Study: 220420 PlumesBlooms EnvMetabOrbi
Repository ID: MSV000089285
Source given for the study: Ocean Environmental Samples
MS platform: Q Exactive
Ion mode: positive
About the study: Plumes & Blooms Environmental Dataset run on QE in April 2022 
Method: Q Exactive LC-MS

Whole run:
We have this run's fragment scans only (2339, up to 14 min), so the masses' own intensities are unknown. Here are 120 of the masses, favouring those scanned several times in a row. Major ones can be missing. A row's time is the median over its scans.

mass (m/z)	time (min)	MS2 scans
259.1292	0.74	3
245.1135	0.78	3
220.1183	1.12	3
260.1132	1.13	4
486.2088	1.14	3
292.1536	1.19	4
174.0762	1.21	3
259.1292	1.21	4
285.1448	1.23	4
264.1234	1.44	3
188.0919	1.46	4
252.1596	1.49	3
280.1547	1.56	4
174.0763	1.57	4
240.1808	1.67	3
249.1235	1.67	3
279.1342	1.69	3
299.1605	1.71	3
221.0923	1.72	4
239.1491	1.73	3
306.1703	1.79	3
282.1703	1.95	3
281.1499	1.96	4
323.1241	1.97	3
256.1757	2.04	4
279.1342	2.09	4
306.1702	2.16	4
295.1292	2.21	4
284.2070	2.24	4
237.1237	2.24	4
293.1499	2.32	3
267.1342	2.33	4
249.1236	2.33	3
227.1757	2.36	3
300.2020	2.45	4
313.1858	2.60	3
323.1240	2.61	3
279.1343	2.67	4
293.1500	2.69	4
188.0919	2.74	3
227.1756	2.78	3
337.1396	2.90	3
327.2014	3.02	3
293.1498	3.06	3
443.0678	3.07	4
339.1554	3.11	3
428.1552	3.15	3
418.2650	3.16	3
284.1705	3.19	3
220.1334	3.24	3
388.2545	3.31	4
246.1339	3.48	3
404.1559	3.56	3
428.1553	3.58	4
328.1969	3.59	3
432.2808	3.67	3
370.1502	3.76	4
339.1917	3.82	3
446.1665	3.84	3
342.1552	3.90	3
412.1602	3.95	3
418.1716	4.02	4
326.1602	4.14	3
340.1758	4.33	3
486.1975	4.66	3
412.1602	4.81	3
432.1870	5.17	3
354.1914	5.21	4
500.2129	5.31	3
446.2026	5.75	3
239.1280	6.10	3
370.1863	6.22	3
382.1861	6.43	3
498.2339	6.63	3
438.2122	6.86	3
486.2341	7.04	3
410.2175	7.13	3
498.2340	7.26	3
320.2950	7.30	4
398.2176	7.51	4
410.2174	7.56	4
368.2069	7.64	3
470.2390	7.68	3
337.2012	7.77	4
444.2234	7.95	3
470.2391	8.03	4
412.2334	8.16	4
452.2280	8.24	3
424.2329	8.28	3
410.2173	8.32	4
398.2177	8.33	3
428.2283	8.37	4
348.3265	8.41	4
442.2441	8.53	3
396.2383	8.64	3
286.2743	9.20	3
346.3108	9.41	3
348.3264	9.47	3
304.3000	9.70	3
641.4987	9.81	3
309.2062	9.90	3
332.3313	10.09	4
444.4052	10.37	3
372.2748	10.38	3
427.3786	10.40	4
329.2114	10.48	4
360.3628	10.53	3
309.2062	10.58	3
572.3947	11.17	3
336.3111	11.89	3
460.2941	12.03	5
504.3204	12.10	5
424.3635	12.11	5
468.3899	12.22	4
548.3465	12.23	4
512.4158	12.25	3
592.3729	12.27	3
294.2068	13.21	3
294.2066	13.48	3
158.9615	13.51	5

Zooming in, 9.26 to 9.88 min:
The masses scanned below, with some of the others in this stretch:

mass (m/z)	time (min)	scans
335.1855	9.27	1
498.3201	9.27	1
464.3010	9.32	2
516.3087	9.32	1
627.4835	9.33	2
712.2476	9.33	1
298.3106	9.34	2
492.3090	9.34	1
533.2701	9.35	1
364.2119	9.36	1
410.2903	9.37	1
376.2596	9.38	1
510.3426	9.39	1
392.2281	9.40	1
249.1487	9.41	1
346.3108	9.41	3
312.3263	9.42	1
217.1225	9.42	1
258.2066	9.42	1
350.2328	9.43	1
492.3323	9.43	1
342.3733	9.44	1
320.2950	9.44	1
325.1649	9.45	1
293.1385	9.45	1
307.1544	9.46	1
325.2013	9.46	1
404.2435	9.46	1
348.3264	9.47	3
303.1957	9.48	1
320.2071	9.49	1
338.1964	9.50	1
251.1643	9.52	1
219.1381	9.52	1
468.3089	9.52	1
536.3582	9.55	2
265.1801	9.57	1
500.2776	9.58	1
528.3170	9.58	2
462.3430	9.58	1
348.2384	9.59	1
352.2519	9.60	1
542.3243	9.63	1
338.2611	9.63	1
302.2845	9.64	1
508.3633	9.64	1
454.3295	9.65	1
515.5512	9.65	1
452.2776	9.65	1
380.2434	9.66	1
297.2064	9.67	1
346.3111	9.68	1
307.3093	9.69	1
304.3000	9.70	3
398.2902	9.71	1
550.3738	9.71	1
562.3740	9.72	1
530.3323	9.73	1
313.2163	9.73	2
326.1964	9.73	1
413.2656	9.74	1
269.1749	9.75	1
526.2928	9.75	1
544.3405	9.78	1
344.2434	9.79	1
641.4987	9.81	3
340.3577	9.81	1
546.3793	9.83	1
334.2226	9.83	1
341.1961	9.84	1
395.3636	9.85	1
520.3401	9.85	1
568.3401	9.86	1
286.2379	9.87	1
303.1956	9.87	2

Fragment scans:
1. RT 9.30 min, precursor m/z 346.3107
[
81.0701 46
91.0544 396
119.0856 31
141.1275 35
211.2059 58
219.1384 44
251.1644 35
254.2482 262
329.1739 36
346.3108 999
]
Composition C23H40NO+; not identified further.
Peak formulas, by exact mass:
346.3108 C23H40NO+ precursor
254.2482 C16H32NO+ loss of C7H8
211.2059 C14H27O+
141.1275 C9H17O+
119.0856 C9H11+
91.0544 C7H7+
81.0701 C6H9+

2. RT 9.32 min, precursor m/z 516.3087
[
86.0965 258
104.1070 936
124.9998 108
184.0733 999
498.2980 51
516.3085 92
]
Fragments are those of a lysophosphatidylcholine. Mass fits LPC 18:4, C26H46NO7P, as [M+H]+. The chain is known only by its carbons and double bonds.
Peak formulas, by exact mass:
516.3085 C26H47NO7P+ precursor
498.2980 C26H45NO6P+ loss of H2O
184.0733 C5H15NO4P+
124.9998 C2H6O4P+
104.1070 C5H14NO+
86.0965 C5H12N+

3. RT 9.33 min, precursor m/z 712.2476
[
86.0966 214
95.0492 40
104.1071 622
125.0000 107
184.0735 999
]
Low-mass fragments fit 104.1071 C5H14NO+, 86.0966 C5H12N+. Commonly read as 104.1071 (choline), though other structures fit.

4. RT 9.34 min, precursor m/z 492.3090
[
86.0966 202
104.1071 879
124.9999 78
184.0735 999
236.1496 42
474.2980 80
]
Fragments are those of a lysophosphatidylcholine. Mass fits LPC 16:2, C24H46NO7P, as [M+H]+. The chain is known only by its carbons and double bonds.
Peak formulas, by exact mass:
474.2980 C24H45NO6P+ loss of H2O
184.0735 C5H15NO4P+
124.9999 C2H6O4P+
104.1071 C5H14NO+
86.0966 C5H12N+

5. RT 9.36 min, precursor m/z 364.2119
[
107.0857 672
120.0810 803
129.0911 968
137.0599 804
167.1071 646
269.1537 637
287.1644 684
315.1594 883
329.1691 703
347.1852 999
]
Composition C20H30NO5+; not identified further.
Peak formulas, by exact mass:
347.1852 C20H27O5+ loss of NH3
315.1594 C19H23O4+
287.1644 C18H23O3+ loss of C2H7NO2
269.1537 C18H21O2+
167.1071 C10H15O2+
137.0599 C8H9O2+
129.0911 C7H13O2+
107.0857 C8H11+

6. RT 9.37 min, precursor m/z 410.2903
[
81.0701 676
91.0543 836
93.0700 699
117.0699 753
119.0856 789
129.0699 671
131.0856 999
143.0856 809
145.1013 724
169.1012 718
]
Likely formula C23H36O5 ([M+NH4]+, ion C23H40NO5+).
Peak formulas, by exact mass:
169.1012 C13H13+
145.1013 C11H13+
143.0856 C11H11+
131.0856 C10H11+
129.0699 C10H9+
119.0856 C9H11+
117.0699 C9H9+
93.0700 C7H9+
91.0543 C7H7+
81.0701 C6H9+

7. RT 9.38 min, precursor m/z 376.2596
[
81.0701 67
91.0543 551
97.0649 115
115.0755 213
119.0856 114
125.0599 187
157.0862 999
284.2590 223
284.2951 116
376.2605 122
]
Tentative formulas, best first: C21H34N3O3+ 0.62. The first would be C21H33N3O3 as [M+H]+. If C21H34N3O3+: fragments: 157.0862 C8H13O3+, 125.0599 C7H9O2+, 119.0856 C9H11+, 115.0755 C6H11O2+, 97.0649 C6H9O+, 91.0543 C7H7+, 81.0701 C6H9+.

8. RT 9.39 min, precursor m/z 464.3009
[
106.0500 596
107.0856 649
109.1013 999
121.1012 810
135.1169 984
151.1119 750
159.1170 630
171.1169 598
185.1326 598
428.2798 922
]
Composition C26H42NO6+; not identified further.
Peak formulas, by exact mass:
428.2798 C26H38NO4+ loss of 2 H2O
185.1326 C14H17+
171.1169 C13H15+
159.1170 C12H15+
151.1119 C10H15O+
135.1169 C10H15+
121.1012 C9H13+
109.1013 C8H13+
107.0856 C8H11+
106.0500 C3H8NO3+

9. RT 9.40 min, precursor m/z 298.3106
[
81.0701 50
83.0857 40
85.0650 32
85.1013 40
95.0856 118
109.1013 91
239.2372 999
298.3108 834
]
Composition C19H40NO+; not identified further.
Peak formulas, by exact mass:
298.3108 C19H40NO+ precursor
239.2372 C16H31O+ loss of C3H9N
109.1013 C8H13+
95.0856 C7H11+
81.0701 C6H9+
Candidates for C19H40NO [M]+, with the chance of each:
CCCCCCCCCCCCC(=O)CCC[N+](C)(C)C (in silico) 0.15
trimethyl(5-oxohexadecyl)azanium, CCCCCCCCCCCC(=O)CCCC[N+](C)(C)C 0.05
none of these 0.80

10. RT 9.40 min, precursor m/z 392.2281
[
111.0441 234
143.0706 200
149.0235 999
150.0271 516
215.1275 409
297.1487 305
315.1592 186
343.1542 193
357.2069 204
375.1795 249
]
Likely formula C18H30O8 ([M+NH4]+, ion C18H34NO8+).
Peak formulas, by exact mass:
215.1275 C11H19O4+
149.0235 C8H5O3+
143.0706 C7H11O3+
111.0441 C6H7O2+

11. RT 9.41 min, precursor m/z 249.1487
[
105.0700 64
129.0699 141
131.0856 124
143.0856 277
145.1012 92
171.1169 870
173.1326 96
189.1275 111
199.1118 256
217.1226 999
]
Composition C15H21O3+; not identified further.
Peak formulas, by exact mass:
217.1226 C14H17O2+ loss of CH4O
199.1118 C14H15O+
189.1275 C13H17O+ loss of C2H4O2
173.1326 C13H17+ loss of C2H4O3
171.1169 C13H15+ loss of C2H6O3
145.1012 C11H13+
143.0856 C11H11+
131.0856 C10H11+
129.0699 C10H9+
105.0700 C8H9+

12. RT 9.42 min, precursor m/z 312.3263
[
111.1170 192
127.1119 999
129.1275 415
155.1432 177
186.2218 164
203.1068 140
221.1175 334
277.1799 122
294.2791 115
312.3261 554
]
Composition C20H42NO+; not identified further.
Peak formulas, by exact mass:
312.3261 C20H42NO+ precursor
186.2218 C12H28N+
155.1432 C10H19O+
129.1275 C8H17O+
127.1119 C8H15O+
111.1170 C8H15+

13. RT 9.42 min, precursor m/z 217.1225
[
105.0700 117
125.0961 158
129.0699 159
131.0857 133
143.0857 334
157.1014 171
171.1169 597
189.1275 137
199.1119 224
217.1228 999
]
Composition C14H17O2+; not identified further.
Peak formulas, by exact mass:
217.1228 C14H17O2+ precursor
199.1119 C14H15O+ loss of H2O
189.1275 C13H17O+ loss of CO
171.1169 C13H15+ loss of CH2O2
157.1014 C12H13+ loss of C2H4O2
143.0857 C11H11+ loss of C3H6O2
131.0857 C10H11+ loss of C4H6O2
129.0699 C10H9+ loss of C4H8O2
125.0961 C8H13O+ loss of C6H4O
105.0700 C8H9+

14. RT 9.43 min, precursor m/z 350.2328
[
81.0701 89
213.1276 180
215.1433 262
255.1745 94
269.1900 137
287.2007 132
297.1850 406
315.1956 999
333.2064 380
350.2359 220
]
Likely formula C20H28O4 ([M+NH4]+, ion C20H32NO4+).
Peak formulas, by exact mass:
350.2359 C20H32NO4+ precursor
333.2064 C20H29O4+ loss of NH3
315.1956 C20H27O3+ loss of H2O + NH3
297.1850 C20H25O2+ loss of 2 H2O + NH3
287.2007 C19H27O2+ loss of CH5NO2
269.1900 C19H25O+
255.1745 C18H23O+
215.1433 C15H19O+
81.0701 C6H9+

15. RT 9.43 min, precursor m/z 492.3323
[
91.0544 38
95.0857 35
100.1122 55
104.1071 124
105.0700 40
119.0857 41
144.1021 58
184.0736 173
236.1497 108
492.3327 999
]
LDGTS 18:5, C28H45NO6, [M+H]+; lyso-DGTS or lyso-DGTA betaine lipid by its class-specific fragments.
Peak formulas, by exact mass:
492.3327 C28H46NO6+ precursor
236.1497 C10H22NO5+
144.1021 C7H14NO2+
119.0857 C9H11+
105.0700 C8H9+
100.1122 C6H14N+
95.0857 C7H11+
91.0544 C7H7+

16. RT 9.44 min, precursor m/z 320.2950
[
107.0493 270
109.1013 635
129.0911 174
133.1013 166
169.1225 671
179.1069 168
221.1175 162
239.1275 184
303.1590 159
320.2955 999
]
Ion formula probably C21H38NO+.

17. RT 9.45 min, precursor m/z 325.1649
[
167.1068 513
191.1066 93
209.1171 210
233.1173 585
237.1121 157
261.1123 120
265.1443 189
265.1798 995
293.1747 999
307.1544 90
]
Likely formula C17H24O6 ([M+H]+, ion C17H25O6+).
Peak formulas, by exact mass:
307.1544 C17H23O5+ loss of H2O
265.1443 C15H21O4+ loss of C2H4O2
261.1123 C15H17O4+
237.1121 C13H17O4+ loss of C4H8O2
233.1173 C14H17O3+ loss of C3H8O3
209.1171 C12H17O3+
191.1066 C12H15O2+
167.1068 C10H15O2+

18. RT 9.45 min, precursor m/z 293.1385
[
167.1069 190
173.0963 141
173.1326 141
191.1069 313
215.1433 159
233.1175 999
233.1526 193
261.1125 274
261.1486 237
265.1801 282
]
Composition C16H21O5+; not identified further.
Peak formulas, by exact mass:
261.1125 C15H17O4+ loss of CH4O
233.1175 C14H17O3+ loss of C2H4O2
215.1433 C15H19O+ loss of CH2O4
191.1069 C12H15O2+
173.1326 C13H17+
173.0963 C12H13O+
167.1069 C10H15O2+

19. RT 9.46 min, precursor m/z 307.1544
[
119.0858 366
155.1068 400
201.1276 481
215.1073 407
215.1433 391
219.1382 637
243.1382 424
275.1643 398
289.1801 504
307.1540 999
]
Likely formula C17H22O5 ([M+H]+, ion C17H23O5+).
Peak formulas, by exact mass:
307.1540 C17H23O5+ precursor
243.1382 C16H19O2+ loss of CH2O2 + H2O
219.1382 C14H19O2+ loss of C3H4O3
215.1433 C15H19O+ loss of C2H4O4
215.1073 C14H15O2+ loss of C3H8O3
201.1276 C14H17O+
155.1068 C9H15O2+
119.0858 C9H11+

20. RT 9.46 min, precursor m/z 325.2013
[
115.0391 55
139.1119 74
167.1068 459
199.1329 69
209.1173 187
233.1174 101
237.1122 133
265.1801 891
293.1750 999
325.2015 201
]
Likely formula C18H28O5 ([M+H]+, ion C18H29O5+).
Peak formulas, by exact mass:
325.2015 C18H29O5+ precursor
293.1750 C17H25O4+ loss of CH4O
265.1801 C16H25O3+ loss of C2H4O2
237.1122 C13H17O4+ loss of C5H12O
209.1173 C12H17O3+
199.1329 C11H19O3+
167.1068 C10H15O2+
139.1119 C9H15O+
115.0391 C5H7O3+

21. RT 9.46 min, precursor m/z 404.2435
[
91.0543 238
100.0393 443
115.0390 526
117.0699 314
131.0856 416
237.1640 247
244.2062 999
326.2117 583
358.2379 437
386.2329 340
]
Likely formula C23H33NO5 ([M+H]+, ion C23H34NO5+).
Peak formulas, by exact mass:
386.2329 C23H32NO4+ loss of H2O
358.2379 C22H32NO3+ loss of CH2O2
326.2117 C21H28NO2+ loss of C2H6O3
244.2062 C17H26N+
237.1640 C18H21+
131.0856 C10H11+
117.0699 C9H9+
115.0390 C5H7O3+
100.0393 C4H6NO2+
91.0543 C7H7+

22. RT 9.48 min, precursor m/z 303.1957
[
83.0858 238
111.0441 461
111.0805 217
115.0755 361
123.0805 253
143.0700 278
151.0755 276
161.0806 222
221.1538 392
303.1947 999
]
Composition C19H27O3+; not identified further.
Peak formulas, by exact mass:
303.1947 C19H27O3+ precursor
221.1538 C14H21O2+ loss of C5H6O
151.0755 C9H11O2+
143.0700 C7H11O3+
123.0805 C8H11O+
115.0755 C6H11O2+
111.0805 C7H11O+
111.0441 C6H7O2+
83.0858 C6H11+

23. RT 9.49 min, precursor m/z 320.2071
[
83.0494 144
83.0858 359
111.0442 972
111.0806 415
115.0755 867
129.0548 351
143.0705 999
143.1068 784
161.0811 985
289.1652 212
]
Likely formula C15H26O6 ([M+NH4]+, ion C15H30NO6+).
Peak formulas, by exact mass:
289.1652 C14H25O6+ loss of CH5N
161.0811 C7H13O4+
143.1068 C8H15O2+
143.0705 C7H11O3+
129.0548 C6H9O3+
115.0755 C6H11O2+
111.0806 C7H11O+
111.0442 C6H7O2+
83.0858 C6H11+
83.0494 C5H7O+

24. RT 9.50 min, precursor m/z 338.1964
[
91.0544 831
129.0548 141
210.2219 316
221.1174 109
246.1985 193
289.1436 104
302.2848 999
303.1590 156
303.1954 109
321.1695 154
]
Likely formula C18H24O5 ([M+NH4]+, ion C18H28NO5+).
Peak formulas, by exact mass:
321.1695 C18H25O5+ loss of NH3
303.1590 C18H23O4+ loss of H2O + NH3
289.1436 C17H21O4+
246.1985 C17H26O+•
221.1174 C13H17O3+
129.0548 C6H9O3+
91.0544 C7H7+

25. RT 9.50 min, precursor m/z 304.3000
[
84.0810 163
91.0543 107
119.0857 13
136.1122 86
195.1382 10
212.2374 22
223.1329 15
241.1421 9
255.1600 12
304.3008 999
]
Composition C21H38N+; not identified further.
Peak formulas, by exact mass:
304.3008 C21H38N+ precursor
212.2374 C14H30N+ loss of C7H8
136.1122 C9H14N+
119.0857 C9H11+
91.0543 C7H7+
84.0810 C5H10N+

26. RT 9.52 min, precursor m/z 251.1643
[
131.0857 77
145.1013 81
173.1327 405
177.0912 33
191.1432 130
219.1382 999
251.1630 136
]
Likely formula C15H22O3 ([M+H]+, ion C15H23O3+).
Peak formulas, by exact mass:
251.1630 C15H23O3+ precursor
219.1382 C14H19O2+ loss of CH4O
191.1432 C13H19O+ loss of C2H4O2
173.1327 C13H17+ loss of C2H6O3
145.1013 C11H13+
131.0857 C10H11+
Candidates for C15H22O3 [M+H]+, with the chance of each:
C=C1C2CCC(C)(C)C1CCC(=O)C2C(=O)OC 0.06
3-(2-adamantyl)-2-(methoxymethyl)prop-2-enoic acid, COCC(=CC1C2CC3CC(C2)CC1C3)C(=O)O 0.04
none of these 0.90

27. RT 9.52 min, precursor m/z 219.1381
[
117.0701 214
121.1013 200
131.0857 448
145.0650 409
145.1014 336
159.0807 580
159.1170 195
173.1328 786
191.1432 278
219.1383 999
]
Composition C14H19O2+; not identified further.
Peak formulas, by exact mass:
219.1383 C14H19O2+ precursor
191.1432 C13H19O+ loss of CO
173.1328 C13H17+ loss of CH2O2
159.1170 C12H15+ loss of C2H4O2
159.0807 C11H11O+ loss of C3H8O
145.1014 C11H13+ loss of C3H6O2
145.0650 C10H9O+ loss of C4H10O
131.0857 C10H11+ loss of C4H8O2
121.1013 C9H13+ loss of C5H6O2
117.0701 C9H9+

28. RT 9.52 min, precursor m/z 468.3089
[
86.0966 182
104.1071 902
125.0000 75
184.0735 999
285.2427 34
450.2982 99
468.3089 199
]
Fragments are those of a lysophosphatidylcholine. Mass fits LPC 14:0, C22H46NO7P, as [M+H]+.
Peak formulas, by exact mass:
468.3089 C22H47NO7P+ precursor
450.2982 C22H45NO6P+ loss of H2O
184.0735 C5H15NO4P+
125.0000 C2H6O4P+
104.1071 C5H14NO+
86.0966 C5H12N+

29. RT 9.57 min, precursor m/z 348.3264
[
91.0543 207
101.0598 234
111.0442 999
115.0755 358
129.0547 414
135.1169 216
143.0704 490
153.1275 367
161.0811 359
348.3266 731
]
Ion formula probably C23H42NO+. A better scan would help confirm this. Much of the strong signal is not assigned to this ion.

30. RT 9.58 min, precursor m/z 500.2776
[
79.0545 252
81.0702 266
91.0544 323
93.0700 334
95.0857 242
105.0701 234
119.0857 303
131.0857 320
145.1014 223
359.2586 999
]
LPE 20:5, C25H42NO7P, [M+H]+; lysophosphatidylethanolamine by its class-specific fragments.
Peak formulas, by exact mass:
359.2586 C23H35O3+
145.1014 C11H13+
131.0857 C10H11+
119.0857 C9H11+
105.0701 C8H9+
95.0857 C7H11+
93.0700 C7H9+
91.0544 C7H7+
81.0702 C6H9+
79.0545 C6H7+

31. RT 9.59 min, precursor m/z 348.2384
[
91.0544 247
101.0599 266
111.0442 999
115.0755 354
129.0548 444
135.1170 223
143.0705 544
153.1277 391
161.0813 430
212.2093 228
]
Likely formula C17H30O6 ([M+NH4]+, ion C17H34NO6+). Likely class: Fatty Acyls.
Peak formulas, by exact mass:
161.0813 C7H13O4+
153.1277 C10H17O+
143.0705 C7H11O3+
135.1170 C10H15+
129.0548 C6H9O3+
115.0755 C6H11O2+
111.0442 C6H7O2+
101.0599 C5H9O2+
91.0544 C7H7+

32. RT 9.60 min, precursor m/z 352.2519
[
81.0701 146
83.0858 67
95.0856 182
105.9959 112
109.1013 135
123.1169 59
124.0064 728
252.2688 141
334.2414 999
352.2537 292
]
Likely formula C17H37NO4S ([M+H]+, ion C17H38NO4S+).
Peak formulas, by exact mass:
352.2537 C17H38NO4S+ precursor
334.2414 C17H36NO3S+ loss of H2O
252.2688 C17H34N+
124.0064 C2H6NO3S+
123.1169 C9H15+
109.1013 C8H13+
105.9959 C2H4NO2S+
95.0856 C7H11+
83.0858 C6H11+
81.0701 C6H9+

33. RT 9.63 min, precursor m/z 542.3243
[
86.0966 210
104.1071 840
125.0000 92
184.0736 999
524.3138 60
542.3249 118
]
Level 3: LPC 20:5 | C28H48NO7P | [M+H]+. The chain is known only by its carbons and double bonds.
Peak formulas, by exact mass:
542.3249 C28H49NO7P+ precursor
524.3138 C28H47NO6P+ loss of H2O
184.0736 C5H15NO4P+
125.0000 C2H6O4P+
104.1071 C5H14NO+
86.0966 C5H12N+

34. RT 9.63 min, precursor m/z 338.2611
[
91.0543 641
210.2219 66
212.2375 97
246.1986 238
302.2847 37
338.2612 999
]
Composition C21H37ClN+; not identified further. Likely class: Benzene and substituted derivatives.
Peak formulas, by exact mass:
338.2612 C21H37ClN+ precursor
302.2847 C21H36N+ loss of HCl
246.1986 C14H29ClN+ loss of C7H8
212.2375 C14H30N+
210.2219 C14H28N+
91.0543 C7H7+

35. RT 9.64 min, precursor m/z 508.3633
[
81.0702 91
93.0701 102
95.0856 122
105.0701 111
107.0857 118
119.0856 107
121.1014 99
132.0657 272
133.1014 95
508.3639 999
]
Ion formula probably C29H50NO6+.
Peak formulas, by exact mass:
508.3639 C29H50NO6+ precursor
133.1014 C10H13+
132.0657 C5H10NO3+
121.1014 C9H13+
119.0856 C9H11+
107.0857 C8H11+
105.0701 C8H9+
95.0856 C7H11+
93.0701 C7H9+
81.0702 C6H9+

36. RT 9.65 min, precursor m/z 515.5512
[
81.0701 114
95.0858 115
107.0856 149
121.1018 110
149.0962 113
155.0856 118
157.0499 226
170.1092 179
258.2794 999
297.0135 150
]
The ion at 258.2794 would be the monomer if this is a proton-bound dimer. Low-mass fragments fit 157.0499 C7H9O4+, 155.0856 C12H11+, 149.0962 C10H13O+, 121.1018 C9H13+, 107.0856 C8H11+, 95.0858 C7H11+, 81.0701 C6H9+.

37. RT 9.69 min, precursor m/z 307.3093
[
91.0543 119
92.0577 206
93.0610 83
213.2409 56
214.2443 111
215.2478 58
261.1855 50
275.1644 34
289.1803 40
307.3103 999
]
Low-mass fragments fit 91.0543 C7H7+. Commonly read as 91.0543 (benzyl or tropylium), though other structures fit.

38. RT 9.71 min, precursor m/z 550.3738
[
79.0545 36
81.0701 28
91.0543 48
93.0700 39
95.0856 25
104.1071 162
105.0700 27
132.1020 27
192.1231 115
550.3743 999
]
Ion formula probably C31H52NO7+.
Peak formulas, by exact mass:
550.3743 C31H52NO7+ precursor
192.1231 C8H18NO4+
132.1020 C6H14NO2+
105.0700 C8H9+
104.1071 C5H14NO+
95.0856 C7H11+
93.0700 C7H9+
91.0543 C7H7+
81.0701 C6H9+
79.0545 C6H7+

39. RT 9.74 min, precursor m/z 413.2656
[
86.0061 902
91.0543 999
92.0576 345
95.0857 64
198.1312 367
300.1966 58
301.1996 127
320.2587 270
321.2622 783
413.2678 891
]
Low-mass fragments fit 95.0857 C7H11+, 91.0543 C7H7+. Commonly read as 91.0543 (benzyl or tropylium), though other structures fit.

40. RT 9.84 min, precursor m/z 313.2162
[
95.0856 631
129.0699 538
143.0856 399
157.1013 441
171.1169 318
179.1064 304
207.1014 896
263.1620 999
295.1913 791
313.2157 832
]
Composition C21H29O2+; not identified further. A better scan would help confirm this.
Peak formulas, by exact mass:
313.2157 C21H29O2+ precursor
179.1064 C11H15O2+
171.1169 C13H15+
157.1013 C12H13+
143.0856 C11H11+
129.0699 C10H9+
95.0856 C7H11+

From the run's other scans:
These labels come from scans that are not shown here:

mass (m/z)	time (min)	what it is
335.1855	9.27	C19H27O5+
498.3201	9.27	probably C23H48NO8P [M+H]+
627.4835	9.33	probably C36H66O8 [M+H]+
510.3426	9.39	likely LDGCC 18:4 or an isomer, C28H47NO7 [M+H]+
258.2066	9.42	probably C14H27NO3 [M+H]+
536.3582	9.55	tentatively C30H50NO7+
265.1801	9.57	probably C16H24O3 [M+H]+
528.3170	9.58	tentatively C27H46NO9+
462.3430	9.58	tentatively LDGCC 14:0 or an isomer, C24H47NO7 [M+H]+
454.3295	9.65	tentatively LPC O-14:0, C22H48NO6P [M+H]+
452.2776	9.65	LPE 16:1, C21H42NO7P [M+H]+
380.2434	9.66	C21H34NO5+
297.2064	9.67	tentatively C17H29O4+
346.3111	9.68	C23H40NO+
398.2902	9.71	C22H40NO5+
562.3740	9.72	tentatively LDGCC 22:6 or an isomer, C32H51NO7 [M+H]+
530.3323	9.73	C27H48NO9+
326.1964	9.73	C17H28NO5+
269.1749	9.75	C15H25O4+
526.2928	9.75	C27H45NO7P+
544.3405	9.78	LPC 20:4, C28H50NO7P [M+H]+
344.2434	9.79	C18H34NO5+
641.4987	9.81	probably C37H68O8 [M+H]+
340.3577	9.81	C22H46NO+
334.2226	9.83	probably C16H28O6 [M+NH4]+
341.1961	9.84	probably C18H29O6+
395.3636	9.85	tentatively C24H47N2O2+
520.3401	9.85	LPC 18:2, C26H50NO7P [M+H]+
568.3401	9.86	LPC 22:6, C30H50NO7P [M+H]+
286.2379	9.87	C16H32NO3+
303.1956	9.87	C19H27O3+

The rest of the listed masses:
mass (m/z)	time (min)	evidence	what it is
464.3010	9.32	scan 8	C26H42NO6+
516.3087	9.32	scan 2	LPC 18:4, C26H46NO7P [M+H]+
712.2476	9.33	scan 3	not assigned
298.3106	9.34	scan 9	C19H40NO+
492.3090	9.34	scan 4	LPC 16:2, C24H46NO7P [M+H]+
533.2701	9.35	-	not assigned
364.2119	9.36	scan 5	C20H30NO5+
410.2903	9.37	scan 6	probably C23H36O5 [M+NH4]+
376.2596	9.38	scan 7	not assigned
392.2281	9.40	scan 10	probably C18H30O8 [M+NH4]+
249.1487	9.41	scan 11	C15H21O3+
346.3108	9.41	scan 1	C23H40NO+
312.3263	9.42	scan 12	C20H42NO+
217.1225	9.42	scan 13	C14H17O2+
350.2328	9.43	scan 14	probably C20H28O4 [M+NH4]+
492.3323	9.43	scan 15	LDGTS 18:5, C28H45NO6 [M+H]+
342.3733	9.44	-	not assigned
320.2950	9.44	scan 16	tentatively C21H38NO+
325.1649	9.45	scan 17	probably C17H24O6 [M+H]+
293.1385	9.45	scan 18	C16H21O5+
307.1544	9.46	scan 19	probably C17H22O5 [M+H]+
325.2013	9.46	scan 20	probably C18H28O5 [M+H]+
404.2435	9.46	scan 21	probably C23H33NO5 [M+H]+
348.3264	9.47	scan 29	tentatively C23H42NO+ (the spectrum may be mixed)
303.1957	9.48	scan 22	C19H27O3+
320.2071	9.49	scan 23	probably C15H26O6 [M+NH4]+
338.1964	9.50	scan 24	probably C18H24O5 [M+NH4]+
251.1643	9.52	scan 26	probably C15H22O3 [M+H]+
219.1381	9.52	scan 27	C14H19O2+
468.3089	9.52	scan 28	LPC 14:0, C22H46NO7P [M+H]+
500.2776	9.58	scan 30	LPE 20:5, C25H42NO7P [M+H]+
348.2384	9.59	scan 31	probably C17H30O6 [M+NH4]+
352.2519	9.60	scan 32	probably C17H37NO4S [M+H]+
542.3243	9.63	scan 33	LPC 20:5, C28H48NO7P [M+H]+
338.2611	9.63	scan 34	C21H37ClN+
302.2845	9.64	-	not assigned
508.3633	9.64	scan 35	tentatively C29H50NO6+
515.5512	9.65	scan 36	not assigned
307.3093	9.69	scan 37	not assigned
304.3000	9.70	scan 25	C21H38N+
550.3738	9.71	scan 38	tentatively C31H52NO7+
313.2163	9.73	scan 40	probably C21H29O2+
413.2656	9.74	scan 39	not assigned
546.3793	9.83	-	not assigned